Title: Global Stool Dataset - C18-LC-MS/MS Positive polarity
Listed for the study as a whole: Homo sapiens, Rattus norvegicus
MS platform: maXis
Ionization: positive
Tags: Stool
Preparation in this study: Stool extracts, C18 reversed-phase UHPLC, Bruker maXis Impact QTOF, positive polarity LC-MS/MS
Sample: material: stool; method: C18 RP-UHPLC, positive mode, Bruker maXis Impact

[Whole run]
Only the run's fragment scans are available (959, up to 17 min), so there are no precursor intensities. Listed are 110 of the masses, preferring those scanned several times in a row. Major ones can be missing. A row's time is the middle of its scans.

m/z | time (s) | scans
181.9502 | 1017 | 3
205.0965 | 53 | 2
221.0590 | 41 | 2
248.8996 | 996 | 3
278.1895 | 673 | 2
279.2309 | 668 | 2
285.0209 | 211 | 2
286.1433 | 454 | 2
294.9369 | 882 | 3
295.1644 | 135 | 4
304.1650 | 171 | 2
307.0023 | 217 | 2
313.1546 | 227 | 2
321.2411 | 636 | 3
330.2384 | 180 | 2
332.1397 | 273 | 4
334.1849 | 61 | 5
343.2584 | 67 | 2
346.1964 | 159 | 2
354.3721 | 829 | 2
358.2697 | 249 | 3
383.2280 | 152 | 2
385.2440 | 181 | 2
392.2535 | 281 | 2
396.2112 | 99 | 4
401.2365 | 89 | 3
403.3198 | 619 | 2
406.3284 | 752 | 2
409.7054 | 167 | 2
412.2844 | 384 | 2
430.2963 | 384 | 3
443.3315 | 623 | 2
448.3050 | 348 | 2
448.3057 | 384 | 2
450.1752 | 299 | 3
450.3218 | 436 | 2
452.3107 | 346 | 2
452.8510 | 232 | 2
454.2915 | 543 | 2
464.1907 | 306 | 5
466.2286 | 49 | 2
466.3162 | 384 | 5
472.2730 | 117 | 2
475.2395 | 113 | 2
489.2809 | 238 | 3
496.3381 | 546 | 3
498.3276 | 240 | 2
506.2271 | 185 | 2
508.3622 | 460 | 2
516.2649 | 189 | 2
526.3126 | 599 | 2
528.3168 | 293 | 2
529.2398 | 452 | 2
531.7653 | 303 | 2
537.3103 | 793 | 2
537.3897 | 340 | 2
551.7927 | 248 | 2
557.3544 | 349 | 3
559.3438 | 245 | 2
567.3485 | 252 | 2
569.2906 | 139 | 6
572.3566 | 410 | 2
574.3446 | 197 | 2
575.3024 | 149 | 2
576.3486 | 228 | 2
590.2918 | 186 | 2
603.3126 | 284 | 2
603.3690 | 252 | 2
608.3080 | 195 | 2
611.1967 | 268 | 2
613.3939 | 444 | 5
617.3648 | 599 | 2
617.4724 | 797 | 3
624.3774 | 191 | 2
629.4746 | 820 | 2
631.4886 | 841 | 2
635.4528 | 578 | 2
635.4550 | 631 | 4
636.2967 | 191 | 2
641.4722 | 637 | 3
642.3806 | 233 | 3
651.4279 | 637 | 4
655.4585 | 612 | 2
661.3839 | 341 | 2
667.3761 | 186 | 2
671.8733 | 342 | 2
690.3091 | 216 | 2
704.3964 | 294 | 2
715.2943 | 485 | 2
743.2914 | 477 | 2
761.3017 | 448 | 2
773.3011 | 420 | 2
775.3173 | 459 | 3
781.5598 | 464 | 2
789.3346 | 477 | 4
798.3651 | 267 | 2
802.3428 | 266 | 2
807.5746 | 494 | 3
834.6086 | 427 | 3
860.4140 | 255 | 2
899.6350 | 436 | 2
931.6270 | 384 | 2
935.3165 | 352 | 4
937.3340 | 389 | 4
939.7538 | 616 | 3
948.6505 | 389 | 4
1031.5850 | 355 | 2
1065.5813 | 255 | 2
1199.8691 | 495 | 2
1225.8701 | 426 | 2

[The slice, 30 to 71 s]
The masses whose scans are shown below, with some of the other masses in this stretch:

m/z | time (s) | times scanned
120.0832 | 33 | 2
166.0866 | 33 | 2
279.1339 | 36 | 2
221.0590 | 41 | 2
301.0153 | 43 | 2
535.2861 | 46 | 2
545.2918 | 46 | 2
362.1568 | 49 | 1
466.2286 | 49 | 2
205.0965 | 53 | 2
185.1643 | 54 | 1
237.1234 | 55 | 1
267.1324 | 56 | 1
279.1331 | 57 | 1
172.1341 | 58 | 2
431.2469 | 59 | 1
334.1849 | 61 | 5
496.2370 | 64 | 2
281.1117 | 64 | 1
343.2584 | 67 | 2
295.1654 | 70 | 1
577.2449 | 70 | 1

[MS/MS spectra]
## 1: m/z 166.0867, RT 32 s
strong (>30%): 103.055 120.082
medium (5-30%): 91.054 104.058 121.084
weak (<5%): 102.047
The ion is C9H12NO2+.

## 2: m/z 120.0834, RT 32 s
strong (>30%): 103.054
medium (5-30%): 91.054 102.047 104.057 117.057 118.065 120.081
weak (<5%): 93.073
The ion is C8H10N+. Estimated probability 0.92.
Peak formulas, by exact mass:
- 91.054: C7H7+ (loss of CH3N)
- 102.047: C8H6+•
- 103.054: C8H7+ (loss of NH3)
- 120.081: C8H10N+ precursor

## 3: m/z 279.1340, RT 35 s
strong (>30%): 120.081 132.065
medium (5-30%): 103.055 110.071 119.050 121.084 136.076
Tentatively tyrosyl-proline, NC(Cc1ccc(O)cc1)C(=O)N1CCCC1C(=O)O or a related isomer (C14H18N2O4, [M+H]+). Estimated probability 0.61.
Peak formulas, by exact mass:
- 103.055: C8H7+
- 119.050: C8H7O+
- 120.081: C8H10N+
- 132.065: C5H10NO3+
- 136.076: C8H10NO+

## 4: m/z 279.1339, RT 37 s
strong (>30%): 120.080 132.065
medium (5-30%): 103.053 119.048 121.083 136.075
Tentatively tyrosyl-proline, NC(Cc1ccc(O)cc1)C(=O)N1CCCC1C(=O)O or a related isomer (C14H18N2O4, [M+H]+). Estimated probability 0.62. Class: Carboxylic acids and derivatives.
Peak formulas, by exact mass:
- 103.053: C8H7+
- 119.048: C8H7O+
- 120.080: C8H10N+
- 132.065: C5H10NO3+
- 136.075: C8H10NO+

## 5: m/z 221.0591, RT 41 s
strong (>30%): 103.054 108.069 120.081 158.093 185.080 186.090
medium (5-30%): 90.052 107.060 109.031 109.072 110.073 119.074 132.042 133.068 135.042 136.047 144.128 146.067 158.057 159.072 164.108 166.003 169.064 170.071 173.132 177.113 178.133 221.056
Best ion formula, uncertain: C10H10ClN4+. This scan alone may not settle the call.

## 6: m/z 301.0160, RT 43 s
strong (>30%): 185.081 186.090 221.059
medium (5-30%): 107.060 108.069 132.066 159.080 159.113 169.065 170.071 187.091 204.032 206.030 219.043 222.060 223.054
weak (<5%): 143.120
Precursor loses SO3 to 221.059. No formula scored well. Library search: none.

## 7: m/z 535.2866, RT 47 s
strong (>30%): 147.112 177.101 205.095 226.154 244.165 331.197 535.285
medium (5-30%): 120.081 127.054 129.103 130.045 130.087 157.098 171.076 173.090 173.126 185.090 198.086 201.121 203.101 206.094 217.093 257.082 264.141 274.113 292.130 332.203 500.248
Small ions: 147.112 C6H15N2O2+, 130.087 C6H12NO2+, 129.103 C6H13N2O+, 127.054 C10H7+, 120.081 C8H10N+. No formula scored well. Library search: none.

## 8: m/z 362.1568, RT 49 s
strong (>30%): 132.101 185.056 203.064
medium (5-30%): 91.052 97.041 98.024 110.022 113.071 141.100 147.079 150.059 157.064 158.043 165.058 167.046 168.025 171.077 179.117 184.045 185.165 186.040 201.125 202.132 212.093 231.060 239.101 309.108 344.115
Small ions: 113.071 C5H9N2O+, 98.024 C4H4NO2+. No formula scored well. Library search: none.

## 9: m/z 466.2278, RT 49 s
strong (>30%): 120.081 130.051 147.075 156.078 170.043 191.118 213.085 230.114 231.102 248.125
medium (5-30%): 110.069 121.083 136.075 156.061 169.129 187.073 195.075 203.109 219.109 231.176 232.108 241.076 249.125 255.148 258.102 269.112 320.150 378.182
Best ion formula, uncertain: C21H32N5O7+. This scan alone may not settle the call. Estimated probability 0.74.
Peak formulas, by exact mass:
- 120.081: C8H10N+
- 136.075: C8H10NO+
- 170.043: C7H8NO4+
- 187.073: C10H9N3O+•
- 191.118: C11H15N2O+
- 219.109: C7H15N4O4+
- 230.114: C9H16N3O4+
- 231.102: C14H15O3+
- 232.108: C12H14N3O2+
- 255.148: C16H19N2O+
- 269.112: C12H17N2O5+

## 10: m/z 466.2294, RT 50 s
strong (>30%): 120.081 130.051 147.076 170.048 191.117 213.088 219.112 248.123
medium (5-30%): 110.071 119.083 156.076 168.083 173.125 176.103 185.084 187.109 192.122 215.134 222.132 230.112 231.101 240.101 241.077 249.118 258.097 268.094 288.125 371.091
Best ion formula, uncertain: C21H32N5O7+. Estimated probability 0.56.
Peak formulas, by exact mass:
- 110.071: C5H8N3+
- 120.081: C8H10N+
- 130.051: C8H6N2+•
- 147.076: C5H11N2O3+
- 156.076: C6H10N3O2+
- 170.048: C10H6N2O+•
- 176.103: C6H14N3O3+
- 185.084: C12H11NO+•
- 187.109: C11H13N3+•
- 191.117: C11H15N2O+
- 213.088: C9H13N2O4+
- 219.112: C12H15N2O2+
- 222.132: C9H20NO5+
- 230.112: C9H16N3O4+
- 231.101: C14H15O3+
- 240.101: C15H14NO2+
- 241.077: C5H13N4O7+
- 248.123: C9H18N3O5+
- 249.118: C8H17N4O5+
- 288.125: C19H16N2O+•

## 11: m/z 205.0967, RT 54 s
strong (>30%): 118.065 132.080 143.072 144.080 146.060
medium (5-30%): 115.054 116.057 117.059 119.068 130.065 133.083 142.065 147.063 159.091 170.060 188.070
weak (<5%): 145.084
[M+H]+ of Tryptophan (C11H12N2O2); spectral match. NC(Cc1c[nH]c2ccccc12)C(=O)O.
Peak formulas, by exact mass:
- 115.054: C9H7+ (loss of C2H6N2O2)
- 118.065: C8H8N+ (*c1c[nH]c2ccccc12)
- 130.065: C9H8N+ indolylmethyl (quinolinium)
- 132.080: C9H10N+ (*Cc1c[nH]c2ccccc12)
- 142.065: C10H8N+ (loss of CH5NO2)
- 143.072: C10H9N+•
- 144.080: C10H10N+ (loss of CH3NO2)
- 146.060: C9H8NO+ (loss of C2H5NO)
- 159.091: C10H11N2+ tryptophan immonium
- 170.060: C11H8NO+ (loss of H2O + NH3)
- 188.070: C11H10NO2+ (loss of NH3)

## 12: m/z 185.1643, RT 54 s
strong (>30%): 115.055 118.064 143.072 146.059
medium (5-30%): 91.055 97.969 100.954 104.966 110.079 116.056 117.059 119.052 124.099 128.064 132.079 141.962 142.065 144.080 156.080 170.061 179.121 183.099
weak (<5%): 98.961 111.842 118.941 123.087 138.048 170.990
No formula scored well. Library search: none.

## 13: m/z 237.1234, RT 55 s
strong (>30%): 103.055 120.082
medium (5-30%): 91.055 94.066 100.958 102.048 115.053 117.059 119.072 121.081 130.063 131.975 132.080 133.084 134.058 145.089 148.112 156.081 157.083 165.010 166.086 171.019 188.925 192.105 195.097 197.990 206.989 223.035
Likely formula C12H16N2O3 ([M+H]+, ion C12H17N2O3+).

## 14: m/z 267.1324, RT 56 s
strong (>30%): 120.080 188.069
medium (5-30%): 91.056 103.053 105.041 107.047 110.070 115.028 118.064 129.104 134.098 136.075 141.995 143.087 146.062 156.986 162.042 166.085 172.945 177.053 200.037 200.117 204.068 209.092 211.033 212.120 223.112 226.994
Best ion formula, uncertain: C13H19N2O4+. This scan alone may not settle the call.

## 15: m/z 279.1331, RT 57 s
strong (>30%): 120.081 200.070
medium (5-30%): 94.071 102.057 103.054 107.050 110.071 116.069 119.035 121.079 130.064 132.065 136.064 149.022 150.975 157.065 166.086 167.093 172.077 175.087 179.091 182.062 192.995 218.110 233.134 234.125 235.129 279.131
Best ion formula, uncertain: C14H19N2O4+. This scan alone may not settle the call. Estimated probability 0.71.
Peak formulas, by exact mass:
- 103.054: C8H7+
- 107.050: C7H7O+
- 119.035: C4H7O4+
- 120.081: C8H10N+
- 130.064: C9H8N+
- 132.065: C5H10NO3+
- 149.022: C8H5O3+
- 157.065: C11H9O+
- 166.086: C9H12NO2+
- 175.087: C10H11N2O+
- 200.070: C12H10NO2+
- 279.131: C14H19N2O4+ precursor

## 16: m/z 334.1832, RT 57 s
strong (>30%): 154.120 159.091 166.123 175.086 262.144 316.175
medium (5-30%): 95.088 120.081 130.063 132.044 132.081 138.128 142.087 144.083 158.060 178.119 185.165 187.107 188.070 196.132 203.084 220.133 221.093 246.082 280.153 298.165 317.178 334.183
Precursor loses C6H12O6 to 154.120. Small ions: 166.123 C10H16NO+, 142.087 C7H12NO2+, 138.128 C9H16N+, 132.081 C9H10N+, 120.081 C8H10N+. Commonly read as 120.081 (phenylalanine immonium), though other structures fit. No formula scored well. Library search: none.

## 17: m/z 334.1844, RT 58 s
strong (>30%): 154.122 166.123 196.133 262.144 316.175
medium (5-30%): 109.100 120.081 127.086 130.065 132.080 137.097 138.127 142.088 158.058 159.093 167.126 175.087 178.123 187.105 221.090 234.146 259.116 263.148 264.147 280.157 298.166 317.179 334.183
Best ion formula, uncertain: C15H28NO7+. Estimated probability 0.53.
Peak formulas, by exact mass:
- 120.081: C8H10N+
- 130.065: C9H8N+
- 132.080: C9H10N+
- 137.097: C9H13O+
- 138.127: C9H16N+
- 154.122: C9H16NO+
- 166.123: C10H16NO+
- 178.123: C11H16NO+
- 196.133: C11H18NO2+
- 259.116: C12H19O6+ (loss of C3H9NO)
- 262.144: C15H20NO3+
- 298.166: C15H24NO5+ (loss of 2 H2O)
- 316.175: C15H26NO6+ (loss of H2O)
- 334.183: C15H28NO7+ precursor

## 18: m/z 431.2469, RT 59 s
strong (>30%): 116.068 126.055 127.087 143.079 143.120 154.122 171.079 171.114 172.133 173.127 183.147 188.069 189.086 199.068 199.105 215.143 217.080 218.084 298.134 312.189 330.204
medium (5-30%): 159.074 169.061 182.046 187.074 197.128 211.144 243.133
Small ions: 126.055 C6H8NO2+. No formula scored well. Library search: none.

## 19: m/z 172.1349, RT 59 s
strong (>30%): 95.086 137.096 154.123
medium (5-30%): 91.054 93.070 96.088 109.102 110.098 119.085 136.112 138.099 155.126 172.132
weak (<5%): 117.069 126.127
Small ions: 154.123 C9H16NO+, 109.102 C8H13+, 95.086 C7H11+. No formula scored well. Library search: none.

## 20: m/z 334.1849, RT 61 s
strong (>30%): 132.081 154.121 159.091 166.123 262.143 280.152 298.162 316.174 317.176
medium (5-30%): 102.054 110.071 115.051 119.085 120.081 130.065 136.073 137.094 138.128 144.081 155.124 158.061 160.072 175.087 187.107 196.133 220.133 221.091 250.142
Likely formula C15H27NO7 ([M+H]+, ion C15H28NO7+). This scan alone may not settle the call. Estimated probability 0.71.
Peak formulas, by exact mass:
- 102.054: C4H8NO2+
- 119.085: C9H11+
- 120.081: C8H10N+
- 130.065: C9H8N+
- 132.081: C9H10N+
- 138.128: C9H16N+
- 144.081: C10H10N+
- 166.123: C10H16NO+
- 196.133: C11H18NO2+
- 220.133: C13H18NO2+
- 250.142: C14H20NO3+
- 262.143: C15H20NO3+
- 280.152: C15H22NO4+ (loss of 3 H2O)
- 298.162: C15H24NO5+ (loss of 2 H2O)
- 316.174: C15H26NO6+ (loss of H2O)

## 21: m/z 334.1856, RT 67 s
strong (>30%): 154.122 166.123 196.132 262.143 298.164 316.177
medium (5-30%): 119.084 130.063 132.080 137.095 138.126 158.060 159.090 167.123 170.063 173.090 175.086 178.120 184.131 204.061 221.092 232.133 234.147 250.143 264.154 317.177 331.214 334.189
Precursor ion composition C15H28NO7+; no structure assigned.
Peak formulas, by exact mass:
- 119.084: C9H11+
- 132.080: C9H10N+
- 137.095: C9H13O+
- 154.122: C9H16NO+
- 158.060: C10H8NO+
- 166.123: C10H16NO+
- 184.131: C10H18NO2+
- 196.132: C11H18NO2+
- 232.133: C14H18NO2+
- 234.147: C14H20NO2+
- 250.143: C14H20NO3+
- 262.143: C15H20NO3+
- 298.164: C15H24NO5+ (loss of 2 H2O)
- 316.177: C15H26NO6+ (loss of H2O)
- 334.189: C15H28NO7+ precursor

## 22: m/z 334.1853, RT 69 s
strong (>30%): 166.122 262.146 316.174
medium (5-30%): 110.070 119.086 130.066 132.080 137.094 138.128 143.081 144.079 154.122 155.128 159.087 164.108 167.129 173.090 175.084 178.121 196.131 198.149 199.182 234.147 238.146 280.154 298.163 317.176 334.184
Precursor loses H2O to 316.174, 2 H2O to 298.163, 3 H2O to 280.154, C6H12O6 to 154.122. Small ions: 164.108 C10H14NO+, 138.128 C9H16N+, 132.080 C9H10N+, 130.066 C9H8N+, 119.086 C9H11+. No formula scored well. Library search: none.

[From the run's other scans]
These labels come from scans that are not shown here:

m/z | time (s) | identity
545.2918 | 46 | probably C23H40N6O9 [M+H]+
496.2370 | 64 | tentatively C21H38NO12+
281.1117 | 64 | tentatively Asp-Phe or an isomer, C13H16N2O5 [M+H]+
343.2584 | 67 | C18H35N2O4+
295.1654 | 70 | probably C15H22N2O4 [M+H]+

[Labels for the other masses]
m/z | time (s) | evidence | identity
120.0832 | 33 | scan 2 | C8H10N+
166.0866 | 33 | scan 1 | probably C9H12NO2+
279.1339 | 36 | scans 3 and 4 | tentatively tyrosyl-proline or an isomer, C14H18N2O4 [M+H]+
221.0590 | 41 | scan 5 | tentatively C10H10ClN4+
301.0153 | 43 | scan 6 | unknown
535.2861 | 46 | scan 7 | unknown
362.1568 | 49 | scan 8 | unknown
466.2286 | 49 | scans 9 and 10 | tentatively C21H32N5O7+
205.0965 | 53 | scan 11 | putatively Tryptophan, C11H12N2O2 [M+H]+
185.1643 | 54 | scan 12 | unknown
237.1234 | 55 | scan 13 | probably C12H16N2O3 [M+H]+
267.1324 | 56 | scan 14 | tentatively C13H19N2O4+
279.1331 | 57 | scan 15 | tentatively C14H19N2O4+
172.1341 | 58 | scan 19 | unknown
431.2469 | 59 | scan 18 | unknown
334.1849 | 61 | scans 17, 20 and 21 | probably C15H27NO7 [M+H]+
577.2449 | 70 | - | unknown